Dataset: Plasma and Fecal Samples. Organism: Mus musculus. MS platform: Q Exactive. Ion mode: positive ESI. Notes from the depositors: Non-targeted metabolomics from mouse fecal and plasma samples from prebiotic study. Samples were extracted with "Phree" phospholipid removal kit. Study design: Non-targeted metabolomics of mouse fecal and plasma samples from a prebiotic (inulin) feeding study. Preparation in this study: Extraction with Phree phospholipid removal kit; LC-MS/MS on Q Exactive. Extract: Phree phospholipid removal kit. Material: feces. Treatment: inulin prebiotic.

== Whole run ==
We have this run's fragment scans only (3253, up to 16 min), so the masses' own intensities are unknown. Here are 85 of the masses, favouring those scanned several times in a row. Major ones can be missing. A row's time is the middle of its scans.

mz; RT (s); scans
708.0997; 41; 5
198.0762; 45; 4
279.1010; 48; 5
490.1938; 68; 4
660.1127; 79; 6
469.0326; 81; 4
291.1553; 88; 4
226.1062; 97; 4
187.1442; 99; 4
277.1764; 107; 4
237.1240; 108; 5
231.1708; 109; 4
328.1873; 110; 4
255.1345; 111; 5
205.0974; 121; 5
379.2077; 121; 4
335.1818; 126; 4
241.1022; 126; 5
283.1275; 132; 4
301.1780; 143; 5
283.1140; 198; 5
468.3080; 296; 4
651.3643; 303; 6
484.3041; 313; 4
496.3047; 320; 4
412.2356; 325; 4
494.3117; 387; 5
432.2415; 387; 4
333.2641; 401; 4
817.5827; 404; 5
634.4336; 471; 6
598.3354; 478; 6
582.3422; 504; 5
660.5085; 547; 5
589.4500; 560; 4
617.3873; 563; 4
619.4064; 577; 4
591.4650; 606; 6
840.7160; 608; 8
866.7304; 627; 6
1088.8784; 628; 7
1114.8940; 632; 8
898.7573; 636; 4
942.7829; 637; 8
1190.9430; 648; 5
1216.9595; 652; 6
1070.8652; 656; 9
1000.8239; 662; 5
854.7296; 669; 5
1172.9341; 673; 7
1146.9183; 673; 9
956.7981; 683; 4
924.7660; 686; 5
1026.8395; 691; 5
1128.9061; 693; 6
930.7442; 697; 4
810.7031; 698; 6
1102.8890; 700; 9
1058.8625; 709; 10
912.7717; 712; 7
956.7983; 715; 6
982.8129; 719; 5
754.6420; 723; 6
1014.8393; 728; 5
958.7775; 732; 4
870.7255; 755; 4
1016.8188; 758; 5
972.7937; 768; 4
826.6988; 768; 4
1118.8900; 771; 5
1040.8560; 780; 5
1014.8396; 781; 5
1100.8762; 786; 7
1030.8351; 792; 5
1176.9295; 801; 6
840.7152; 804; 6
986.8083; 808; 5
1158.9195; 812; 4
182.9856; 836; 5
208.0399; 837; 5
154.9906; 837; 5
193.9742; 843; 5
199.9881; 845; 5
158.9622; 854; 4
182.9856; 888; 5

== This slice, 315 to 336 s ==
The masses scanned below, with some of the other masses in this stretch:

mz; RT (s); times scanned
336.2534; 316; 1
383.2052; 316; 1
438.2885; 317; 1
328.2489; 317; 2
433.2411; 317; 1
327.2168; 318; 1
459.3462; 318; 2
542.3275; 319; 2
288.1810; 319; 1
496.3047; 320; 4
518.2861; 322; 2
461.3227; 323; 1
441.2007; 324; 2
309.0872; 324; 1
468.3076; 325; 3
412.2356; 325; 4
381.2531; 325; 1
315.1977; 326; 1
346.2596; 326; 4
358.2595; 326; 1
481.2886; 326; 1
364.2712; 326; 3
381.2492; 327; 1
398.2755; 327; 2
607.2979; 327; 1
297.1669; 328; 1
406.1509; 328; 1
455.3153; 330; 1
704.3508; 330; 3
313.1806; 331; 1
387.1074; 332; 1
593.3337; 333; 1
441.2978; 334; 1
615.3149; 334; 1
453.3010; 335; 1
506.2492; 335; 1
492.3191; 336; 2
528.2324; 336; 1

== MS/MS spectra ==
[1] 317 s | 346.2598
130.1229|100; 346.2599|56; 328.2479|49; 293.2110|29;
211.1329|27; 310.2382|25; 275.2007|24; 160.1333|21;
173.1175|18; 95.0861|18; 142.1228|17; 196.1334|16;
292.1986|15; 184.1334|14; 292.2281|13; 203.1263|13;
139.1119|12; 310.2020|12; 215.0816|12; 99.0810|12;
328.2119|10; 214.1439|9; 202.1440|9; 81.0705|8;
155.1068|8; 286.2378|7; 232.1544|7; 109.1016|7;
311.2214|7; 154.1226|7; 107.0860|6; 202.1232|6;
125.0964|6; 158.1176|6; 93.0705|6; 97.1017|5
Likely formula C18H35NO5 ([M+H]+, ion C18H36NO5+).
Annotated peaks: m/z 346.2599 precursor; m/z 328.2479 C18H34NO4+ (loss of H2O); m/z 311.2214 C18H31O4+ (loss of H2O + NH3); m/z 310.2382 C18H32NO3+ (loss of 2 H2O); m/z 293.2110 C18H29O3+ (loss of 2 H2O + NH3); m/z 292.2281 C18H30NO2+ (loss of 3 H2O); m/z 286.2378 C16H32NO3+ (loss of C2H4O2); m/z 275.2007 C18H27O2+; m/z 232.1544 C11H22NO4+; m/z 214.1439 C11H20NO3+; m/z 202.1440 C10H20NO3+; m/z 184.1334 C10H18NO2+; m/z 173.1175 C9H17O3+; m/z 160.1333 C8H18NO2+; m/z 158.1176 C8H16NO2+; m/z 155.1068 C9H15O2+; m/z 154.1226 C9H16NO+; m/z 142.1228 C8H16NO+; m/z 139.1119 C9H15O+; m/z 130.1229 C7H16NO+; m/z 125.0964 C8H13O+; m/z 109.1016 C8H13+; m/z 107.0860 C8H11+; m/z 99.0810 C6H11O+; m/z 97.1017 C7H13+; m/z 95.0861 C7H11+; m/z 93.0705 C7H9+; m/z 81.0705 C6H9+

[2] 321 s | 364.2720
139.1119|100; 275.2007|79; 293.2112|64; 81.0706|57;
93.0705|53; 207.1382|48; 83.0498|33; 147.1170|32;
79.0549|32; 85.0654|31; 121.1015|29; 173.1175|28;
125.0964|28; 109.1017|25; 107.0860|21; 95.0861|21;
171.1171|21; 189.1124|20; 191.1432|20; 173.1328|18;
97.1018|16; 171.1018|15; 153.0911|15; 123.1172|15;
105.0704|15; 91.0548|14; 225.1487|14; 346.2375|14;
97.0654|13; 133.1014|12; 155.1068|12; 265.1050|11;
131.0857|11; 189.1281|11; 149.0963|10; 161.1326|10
A weak lead: FA 18:1;O4, C18H34O6, [M+NH4]+.
Annotated peaks: m/z 293.2112 C18H29O3+; m/z 275.2007 C18H27O2+; m/z 191.1432 C13H19O+; m/z 189.1281 C13H17O+; m/z 189.1124 C9H17O4+; m/z 173.1328 C13H17+; m/z 173.1175 C9H17O3+; m/z 171.1171 C13H15+; m/z 171.1018 C9H15O3+; m/z 161.1326 C12H17+; m/z 155.1068 C9H15O2+; m/z 153.0911 C9H13O2+; m/z 149.0963 C10H13O+; m/z 147.1170 C11H15+; m/z 139.1119 C9H15O+; m/z 133.1014 C10H13+; m/z 131.0857 C10H11+; m/z 125.0964 C8H13O+; m/z 123.1172 C9H15+; m/z 109.1017 C8H13+; m/z 107.0860 C8H11+; m/z 105.0704 C8H9+; m/z 97.1018 C7H13+; m/z 97.0654 C6H9O+; m/z 95.0861 C7H11+; m/z 93.0705 C7H9+; m/z 91.0548 C7H7+; m/z 85.0654 C5H9O+; m/z 83.0498 C5H7O+; m/z 81.0706 C6H9+; m/z 79.0549 C6H7+

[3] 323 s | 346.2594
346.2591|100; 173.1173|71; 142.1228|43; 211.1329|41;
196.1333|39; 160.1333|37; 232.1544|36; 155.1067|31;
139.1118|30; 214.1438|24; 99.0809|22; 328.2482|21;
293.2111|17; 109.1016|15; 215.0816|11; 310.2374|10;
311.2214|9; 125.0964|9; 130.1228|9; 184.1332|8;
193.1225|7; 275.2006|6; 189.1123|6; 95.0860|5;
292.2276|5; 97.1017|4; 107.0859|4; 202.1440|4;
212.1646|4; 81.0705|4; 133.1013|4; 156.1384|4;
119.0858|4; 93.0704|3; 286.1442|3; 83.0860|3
Likely formula C18H35NO5 ([M+H]+, ion C18H36NO5+).
Annotated peaks: m/z 346.2591 precursor; m/z 328.2482 C18H34NO4+ (loss of H2O); m/z 311.2214 C18H31O4+ (loss of H2O + NH3); m/z 310.2374 C18H32NO3+ (loss of 2 H2O); m/z 293.2111 C18H29O3+ (loss of 2 H2O + NH3); m/z 292.2276 C18H30NO2+ (loss of 3 H2O); m/z 275.2006 C18H27O2+; m/z 232.1544 C11H22NO4+; m/z 214.1438 C11H20NO3+; m/z 212.1646 C12H22NO2+; m/z 202.1440 C10H20NO3+; m/z 189.1123 C9H17O4+; m/z 184.1332 C10H18NO2+; m/z 173.1173 C9H17O3+; m/z 160.1333 C8H18NO2+; m/z 156.1384 C9H18NO+; m/z 155.1067 C9H15O2+; m/z 142.1228 C8H16NO+; m/z 139.1118 C9H15O+; m/z 133.1013 C10H13+; m/z 130.1228 C7H16NO+; m/z 125.0964 C8H13O+; m/z 119.0858 C9H11+; m/z 109.1016 C8H13+; m/z 107.0859 C8H11+; m/z 99.0809 C6H11O+; m/z 97.1017 C7H13+; m/z 95.0860 C7H11+; m/z 93.0704 C7H9+; m/z 83.0860 C6H11+; m/z 81.0705 C6H9+

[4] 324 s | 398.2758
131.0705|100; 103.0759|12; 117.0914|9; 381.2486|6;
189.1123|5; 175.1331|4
Likely formula C18H36O8 ([M+NH4]+, ion C18H40NO8+).
Possible structures for C18H36O8 [M+NH4]+ (probability): 14% CC(O)COC(C)COC(C)COC(C)COC(C)COC(C)C(=O)O (in silico); 5% CC(O)COC(C)COC(C)COC(C)C(=O)OC(C)COC(C)CO; 81% none of these
Annotated peaks: m/z 381.2486 C18H37O8+ (loss of NH3); m/z 189.1123 C9H17O4+; m/z 131.0705 C6H11O3+; m/z 117.0914 C6H13O2+; m/z 103.0759 C5H11O2+

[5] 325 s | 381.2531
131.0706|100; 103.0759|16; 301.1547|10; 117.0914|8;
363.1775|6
Low-mass fragments fit 131.0706 C6H11O3+, 117.0914 C6H13O2+, 103.0759 C5H11O2+.

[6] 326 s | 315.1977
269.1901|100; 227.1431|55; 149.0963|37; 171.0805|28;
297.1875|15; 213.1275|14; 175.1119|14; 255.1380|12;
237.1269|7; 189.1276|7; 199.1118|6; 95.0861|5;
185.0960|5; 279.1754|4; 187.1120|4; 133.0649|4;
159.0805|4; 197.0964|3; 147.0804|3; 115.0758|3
Likely calcium adduct ion: CaC16H34NCl+.

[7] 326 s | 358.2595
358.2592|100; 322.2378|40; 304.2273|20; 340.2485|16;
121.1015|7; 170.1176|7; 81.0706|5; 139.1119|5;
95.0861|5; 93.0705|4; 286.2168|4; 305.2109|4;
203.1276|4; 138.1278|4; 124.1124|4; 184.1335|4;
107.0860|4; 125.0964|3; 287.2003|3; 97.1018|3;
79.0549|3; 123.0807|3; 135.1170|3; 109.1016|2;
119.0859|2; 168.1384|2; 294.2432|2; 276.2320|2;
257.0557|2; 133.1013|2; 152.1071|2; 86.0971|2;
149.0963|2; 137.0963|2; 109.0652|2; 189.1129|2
Likely formula C19H35NO5 ([M+H]+, ion C19H36NO5+).
Annotated peaks: m/z 358.2592 precursor; m/z 340.2485 C19H34NO4+ (loss of H2O); m/z 322.2378 C19H32NO3+ (loss of 2 H2O); m/z 305.2109 C19H29O3+ (loss of 2 H2O + NH3); m/z 304.2273 C19H30NO2+ (loss of 3 H2O); m/z 294.2432 C18H32NO2+ (loss of CH2O2 + H2O); m/z 287.2003 C19H27O2+; m/z 286.2168 C19H28NO+; m/z 276.2320 C18H30NO+; m/z 203.1276 C10H19O4+; m/z 189.1129 C9H17O4+; m/z 184.1335 C10H18NO2+; m/z 170.1176 C9H16NO2+; m/z 168.1384 C10H18NO+; m/z 152.1071 C9H14NO+; m/z 149.0963 C10H13O+; m/z 139.1119 C9H15O+; m/z 138.1278 C9H16N+; m/z 137.0963 C9H13O+; m/z 135.1170 C10H15+; m/z 133.1013 C10H13+; m/z 125.0964 C8H13O+; m/z 124.1124 C8H14N+; m/z 123.0807 C8H11O+; m/z 119.0859 C9H11+; m/z 109.1016 C8H13+; m/z 109.0652 C7H9O+; m/z 107.0860 C8H11+; m/z 97.1018 C7H13+; m/z 95.0861 C7H11+; m/z 93.0705 C7H9+; m/z 86.0971 C5H12N+; m/z 81.0706 C6H9+; m/z 79.0549 C6H7+

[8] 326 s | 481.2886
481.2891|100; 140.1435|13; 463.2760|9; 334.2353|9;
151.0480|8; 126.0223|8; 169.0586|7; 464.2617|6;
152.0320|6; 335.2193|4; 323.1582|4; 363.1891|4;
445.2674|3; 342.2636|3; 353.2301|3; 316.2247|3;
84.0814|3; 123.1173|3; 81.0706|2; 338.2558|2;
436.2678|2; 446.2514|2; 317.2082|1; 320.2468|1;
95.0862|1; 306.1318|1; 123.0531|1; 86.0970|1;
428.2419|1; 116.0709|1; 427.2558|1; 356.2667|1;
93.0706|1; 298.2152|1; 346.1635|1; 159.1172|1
Likely formula C23H42N2O7 ([M+Na]+, ion C23H42N2NaO7+). Class: Carboxylic acids and derivatives.
Annotated peaks: m/z 481.2891 precursor; m/z 464.2617 C23H39NNaO7+ (loss of NH3); m/z 436.2678 C22H39NNaO6+ (loss of CH3NO); m/z 363.1891 C17H28N2NaO5+; m/z 338.2558 C16H36NO6+; m/z 334.2353 C18H33NNaO3+; m/z 323.1582 C14H24N2NaO5+; m/z 316.2247 C18H31NNaO2+; m/z 306.1318 C14H21NNaO5+; m/z 298.2152 C18H29NNaO+; m/z 169.0586 C5H10N2NaO3+; m/z 159.1172 C12H15+; m/z 152.0320 C5H7NNaO3+; m/z 151.0480 C5H8N2NaO2+; m/z 140.1435 C9H18N+; m/z 123.1173 C9H15+; m/z 123.0531 C4H8N2NaO+; m/z 116.0709 C5H10NO2+; m/z 95.0862 C7H11+; m/z 93.0706 C7H9+; m/z 86.0970 C5H12N+; m/z 84.0814 C5H10N+; m/z 81.0706 C6H9+

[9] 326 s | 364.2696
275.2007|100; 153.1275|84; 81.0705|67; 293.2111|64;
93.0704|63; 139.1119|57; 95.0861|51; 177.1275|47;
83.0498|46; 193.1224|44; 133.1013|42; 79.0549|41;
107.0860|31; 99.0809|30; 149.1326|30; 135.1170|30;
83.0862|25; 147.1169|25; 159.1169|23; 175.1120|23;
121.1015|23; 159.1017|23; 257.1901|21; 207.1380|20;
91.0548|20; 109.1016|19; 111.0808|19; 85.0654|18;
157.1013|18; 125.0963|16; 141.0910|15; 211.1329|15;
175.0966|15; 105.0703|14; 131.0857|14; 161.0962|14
A weak lead: FA 18:1;O4, C18H34O6, [M+NH4]+.
Annotated peaks: m/z 293.2111 C18H29O3+; m/z 275.2007 C18H27O2+; m/z 193.1224 C12H17O2+; m/z 177.1275 C12H17O+; m/z 175.1120 C12H15O+; m/z 175.0966 C8H15O4+; m/z 161.0962 C11H13O+; m/z 159.1169 C12H15+; m/z 159.1017 C8H15O3+; m/z 157.1013 C12H13+; m/z 153.1275 C10H17O+; m/z 149.1326 C11H17+; m/z 147.1169 C11H15+; m/z 141.0910 C8H13O2+; m/z 139.1119 C9H15O+; m/z 135.1170 C10H15+; m/z 133.1013 C10H13+; m/z 131.0857 C10H11+; m/z 125.0963 C8H13O+; m/z 111.0808 C7H11O+; m/z 109.1016 C8H13+; m/z 107.0860 C8H11+; m/z 105.0703 C8H9+; m/z 99.0809 C6H11O+; m/z 95.0861 C7H11+; m/z 93.0704 C7H9+; m/z 91.0548 C7H7+; m/z 85.0654 C5H9O+; m/z 83.0862 C6H11+; m/z 83.0498 C5H7O+; m/z 81.0705 C6H9+; m/z 79.0549 C6H7+

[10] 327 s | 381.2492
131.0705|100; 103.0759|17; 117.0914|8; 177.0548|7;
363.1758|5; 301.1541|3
Elutes with scan 4, and together they fit one molecule, C18H36O8, as [M+NH4]+ there and [M+H]+ here. That would make the ion C18H37O8+.
Possible structures for C18H36O8 [M+H]+ (probability): 13% CC(O)COC(C)COC(C)COC(C)COC(C)COC(C)C(=O)O (in silico); 87% none of these
Annotated peaks: m/z 177.0548 C10H9O3+; m/z 131.0705 C6H11O3+; m/z 117.0914 C6H13O2+; m/z 103.0759 C5H11O2+

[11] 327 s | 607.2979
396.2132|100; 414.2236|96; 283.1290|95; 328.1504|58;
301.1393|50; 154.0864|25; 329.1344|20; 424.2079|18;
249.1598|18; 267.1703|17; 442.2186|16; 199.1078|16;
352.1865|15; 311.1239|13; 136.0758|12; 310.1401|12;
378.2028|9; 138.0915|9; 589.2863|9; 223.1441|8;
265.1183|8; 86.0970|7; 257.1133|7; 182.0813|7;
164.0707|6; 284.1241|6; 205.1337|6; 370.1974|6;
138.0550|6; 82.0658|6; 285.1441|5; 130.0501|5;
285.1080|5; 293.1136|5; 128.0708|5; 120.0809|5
Low-mass fragments fit 130.0501 C5H8NO3+, 86.0970 C5H12N+, 82.0658 C5H8N+. Candidate ion formulas, none certain: C29H43N4O10+ 0.20.

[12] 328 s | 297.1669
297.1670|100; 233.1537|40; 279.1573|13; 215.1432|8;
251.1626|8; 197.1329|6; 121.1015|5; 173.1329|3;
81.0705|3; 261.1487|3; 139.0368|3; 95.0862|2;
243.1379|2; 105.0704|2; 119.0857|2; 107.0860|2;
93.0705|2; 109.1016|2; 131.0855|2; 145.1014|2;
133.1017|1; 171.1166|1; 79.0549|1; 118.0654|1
Mass differences fit H2O to 279.1573, CH2O2 to 251.1626. Low-mass fragments fit 173.1329 C13H17+, 119.0857 C9H11+, 105.0704 C8H9+, 95.0862 C7H11+, 81.0705 C6H9+.

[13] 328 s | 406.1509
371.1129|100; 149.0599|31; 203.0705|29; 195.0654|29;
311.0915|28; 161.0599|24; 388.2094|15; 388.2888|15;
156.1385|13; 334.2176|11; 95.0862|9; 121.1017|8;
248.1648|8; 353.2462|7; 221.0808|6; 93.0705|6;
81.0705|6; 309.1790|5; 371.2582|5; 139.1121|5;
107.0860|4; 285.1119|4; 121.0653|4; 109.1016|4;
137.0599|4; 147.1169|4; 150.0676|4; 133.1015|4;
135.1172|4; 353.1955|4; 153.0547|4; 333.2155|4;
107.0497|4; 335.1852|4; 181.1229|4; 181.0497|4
Likely formula C20H20O8 ([M+NH4]+, ion C20H24NO8+).
Annotated peaks: m/z 371.1129 C20H19O7+ (loss of H2O + NH3); m/z 311.0915 C18H15O5+; m/z 285.1119 C17H17O4+; m/z 221.0808 C12H13O4+; m/z 203.0705 C12H11O3+; m/z 195.0654 C10H11O4+; m/z 161.0599 C10H9O2+; m/z 156.1385 C9H18NO+; m/z 149.0599 C9H9O2+; m/z 147.1169 C11H15+; m/z 139.1121 C9H15O+; m/z 137.0599 C8H9O2+; m/z 121.0653 C8H9O+; m/z 109.1016 C8H13+; m/z 107.0860 C8H11+; m/z 95.0862 C7H11+; m/z 93.0705 C7H9+; m/z 81.0705 C6H9+

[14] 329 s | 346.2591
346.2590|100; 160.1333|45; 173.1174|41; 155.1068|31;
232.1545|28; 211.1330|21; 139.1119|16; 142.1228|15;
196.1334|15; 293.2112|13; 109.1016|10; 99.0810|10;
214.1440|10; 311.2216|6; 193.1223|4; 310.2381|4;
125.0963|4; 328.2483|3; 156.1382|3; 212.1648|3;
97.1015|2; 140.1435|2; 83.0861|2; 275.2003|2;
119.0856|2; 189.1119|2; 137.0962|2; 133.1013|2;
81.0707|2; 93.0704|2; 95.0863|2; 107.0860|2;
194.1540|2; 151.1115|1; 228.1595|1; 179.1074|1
Likely formula C18H35NO5 ([M+H]+, ion C18H36NO5+).
Annotated peaks: m/z 346.2590 precursor; m/z 328.2483 C18H34NO4+ (loss of H2O); m/z 311.2216 C18H31O4+ (loss of H2O + NH3); m/z 310.2381 C18H32NO3+ (loss of 2 H2O); m/z 293.2112 C18H29O3+ (loss of 2 H2O + NH3); m/z 275.2003 C18H27O2+; m/z 232.1545 C11H22NO4+; m/z 214.1440 C11H20NO3+; m/z 212.1648 C12H22NO2+; m/z 189.1119 C9H17O4+; m/z 173.1174 C9H17O3+; m/z 160.1333 C8H18NO2+; m/z 156.1382 C9H18NO+; m/z 155.1068 C9H15O2+; m/z 142.1228 C8H16NO+; m/z 140.1435 C9H18N+; m/z 139.1119 C9H15O+; m/z 137.0962 C9H13O+; m/z 125.0963 C8H13O+; m/z 119.0856 C9H11+; m/z 109.1016 C8H13+; m/z 99.0810 C6H11O+; m/z 97.1015 C7H13+; m/z 83.0861 C6H11+

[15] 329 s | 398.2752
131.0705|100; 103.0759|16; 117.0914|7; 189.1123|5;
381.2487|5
Likely formula C18H36O8 ([M+NH4]+, ion C18H40NO8+). Class: Organooxygen compounds.
Possible structures for C18H36O8 [M+NH4]+ (probability): 14% CC(O)COC(C)COC(C)COC(C)COC(C)COC(C)C(=O)O (in silico); 5% CC(O)COC(C)COC(C)COC(C)C(=O)OC(C)COC(C)CO; 81% none of these
Annotated peaks: m/z 381.2487 C18H37O8+ (loss of NH3); m/z 189.1123 C9H17O4+; m/z 131.0705 C6H11O3+; m/z 117.0914 C6H13O2+; m/z 103.0759 C5H11O2+

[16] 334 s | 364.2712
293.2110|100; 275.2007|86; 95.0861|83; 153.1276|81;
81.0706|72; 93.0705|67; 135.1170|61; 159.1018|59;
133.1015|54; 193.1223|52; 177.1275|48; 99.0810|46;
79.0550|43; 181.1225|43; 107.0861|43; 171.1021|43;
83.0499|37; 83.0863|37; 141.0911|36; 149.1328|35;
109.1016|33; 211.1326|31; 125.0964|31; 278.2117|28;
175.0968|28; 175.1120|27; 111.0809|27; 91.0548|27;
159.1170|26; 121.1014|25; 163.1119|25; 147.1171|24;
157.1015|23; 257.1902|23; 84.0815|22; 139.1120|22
Ion formula probably C18H38NO6+.
Annotated peaks: m/z 293.2110 C18H29O3+; m/z 278.2117 C17H28NO2+; m/z 275.2007 C18H27O2+; m/z 193.1223 C12H17O2+; m/z 181.1225 C11H17O2+; m/z 177.1275 C12H17O+; m/z 175.1120 C12H15O+; m/z 175.0968 C8H15O4+; m/z 171.1021 C9H15O3+; m/z 163.1119 C11H15O+; m/z 159.1170 C12H15+; m/z 159.1018 C8H15O3+; m/z 157.1015 C12H13+; m/z 153.1276 C10H17O+; m/z 149.1328 C11H17+; m/z 147.1171 C11H15+; m/z 141.0911 C8H13O2+; m/z 139.1120 C9H15O+; m/z 135.1170 C10H15+; m/z 133.1015 C10H13+; m/z 125.0964 C8H13O+; m/z 111.0809 C7H11O+; m/z 109.1016 C8H13+; m/z 107.0861 C8H11+; m/z 99.0810 C6H11O+; m/z 95.0861 C7H11+; m/z 93.0705 C7H9+; m/z 91.0548 C7H7+; m/z 83.0863 C6H11+; m/z 83.0499 C5H7O+; m/z 81.0706 C6H9+; m/z 79.0550 C6H7+

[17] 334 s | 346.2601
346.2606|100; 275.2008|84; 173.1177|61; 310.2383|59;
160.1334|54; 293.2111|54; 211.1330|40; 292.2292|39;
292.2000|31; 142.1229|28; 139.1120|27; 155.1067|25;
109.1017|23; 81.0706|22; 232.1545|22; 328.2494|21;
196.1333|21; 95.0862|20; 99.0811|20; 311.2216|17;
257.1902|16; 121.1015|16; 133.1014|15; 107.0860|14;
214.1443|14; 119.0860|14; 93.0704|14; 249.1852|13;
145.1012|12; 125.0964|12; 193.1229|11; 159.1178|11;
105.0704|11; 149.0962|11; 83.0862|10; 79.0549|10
Ion formula probably C18H36NO5+.
Annotated peaks: m/z 346.2606 precursor; m/z 328.2494 C18H34NO4+ (loss of H2O); m/z 311.2216 C18H31O4+ (loss of H2O + NH3); m/z 310.2383 C18H32NO3+ (loss of 2 H2O); m/z 293.2111 C18H29O3+ (loss of 2 H2O + NH3); m/z 292.2292 C18H30NO2+ (loss of 3 H2O); m/z 275.2008 C18H27O2+; m/z 257.1902 C18H25O+; m/z 249.1852 C16H25O2+; m/z 232.1545 C11H22NO4+; m/z 214.1443 C11H20NO3+; m/z 173.1177 C9H17O3+; m/z 160.1334 C8H18NO2+; m/z 159.1178 C12H15+; m/z 155.1067 C9H15O2+; m/z 149.0962 C10H13O+; m/z 145.1012 C11H13+; m/z 142.1229 C8H16NO+; m/z 139.1120 C9H15O+; m/z 133.1014 C10H13+; m/z 125.0964 C8H13O+; m/z 119.0860 C9H11+; m/z 109.1017 C8H13+; m/z 107.0860 C8H11+; m/z 105.0704 C8H9+; m/z 99.0811 C6H11O+; m/z 95.0862 C7H11+; m/z 93.0704 C7H9+; m/z 83.0862 C6H11+; m/z 81.0706 C6H9+; m/z 79.0549 C6H7+

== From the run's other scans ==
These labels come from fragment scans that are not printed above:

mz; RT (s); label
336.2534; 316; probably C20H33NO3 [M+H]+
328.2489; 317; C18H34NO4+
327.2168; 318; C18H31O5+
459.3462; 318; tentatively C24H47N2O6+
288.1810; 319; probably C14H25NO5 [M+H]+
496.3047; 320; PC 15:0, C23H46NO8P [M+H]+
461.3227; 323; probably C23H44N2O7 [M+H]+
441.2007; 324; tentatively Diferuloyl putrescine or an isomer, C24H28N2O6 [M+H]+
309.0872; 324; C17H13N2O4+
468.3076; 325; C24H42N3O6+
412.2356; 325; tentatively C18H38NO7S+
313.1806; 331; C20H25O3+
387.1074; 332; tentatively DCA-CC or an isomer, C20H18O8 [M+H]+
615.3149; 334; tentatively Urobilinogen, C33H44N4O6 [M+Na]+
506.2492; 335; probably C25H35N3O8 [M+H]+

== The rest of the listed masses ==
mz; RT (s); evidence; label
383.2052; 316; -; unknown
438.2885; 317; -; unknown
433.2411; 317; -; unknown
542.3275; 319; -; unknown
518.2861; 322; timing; probably [M+Na]+ of the molecule that gives 496.3047 (PC 15:0)
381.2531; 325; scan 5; unknown
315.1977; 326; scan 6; probably a calcium adduct ion
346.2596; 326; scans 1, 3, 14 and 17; probably C18H35NO5 [M+H]+
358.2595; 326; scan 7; probably C19H35NO5 [M+H]+
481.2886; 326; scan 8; probably C23H42N2O7 [M+Na]+
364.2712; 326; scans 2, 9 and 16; tentatively FA 18:1;O4, C18H34O6 [M+NH4]+
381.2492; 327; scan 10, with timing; probably [M+H]+ of the molecule that gives 398.2755 (C18H36O8)
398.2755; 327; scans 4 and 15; probably C18H36O8 [M+NH4]+
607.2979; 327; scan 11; unknown
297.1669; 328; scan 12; unknown
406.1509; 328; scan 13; probably C20H20O8 [M+NH4]+
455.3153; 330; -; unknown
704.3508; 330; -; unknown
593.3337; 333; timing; probably [M+H]+ of the molecule that gives 615.3149 (tentatively Urobilinogen)
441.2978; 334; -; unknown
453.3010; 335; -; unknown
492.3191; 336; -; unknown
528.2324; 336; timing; probably [M+Na]+ of the molecule that gives 506.2492 (C25H35N3O8)

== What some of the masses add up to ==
- At 320 s, 2 masses probably come from one molecule, PC 15:0 (C23H46NO8P): 496.3047 [M+H]+ and 518.2861 [M+Na]+.
- At 327 s, 2 masses probably come from one molecule, C18H36O8: 398.2755 [M+NH4]+ and 381.2492 [M+H]+.
- At 334 s, 2 masses probably come from one molecule, tentatively Urobilinogen (C33H44N4O6): 615.3149 [M+Na]+ and 593.3337 [M+H]+.
- At 335 s, 2 masses probably come from one molecule, C25H35N3O8: 506.2492 [M+H]+ and 528.2324 [M+Na]+.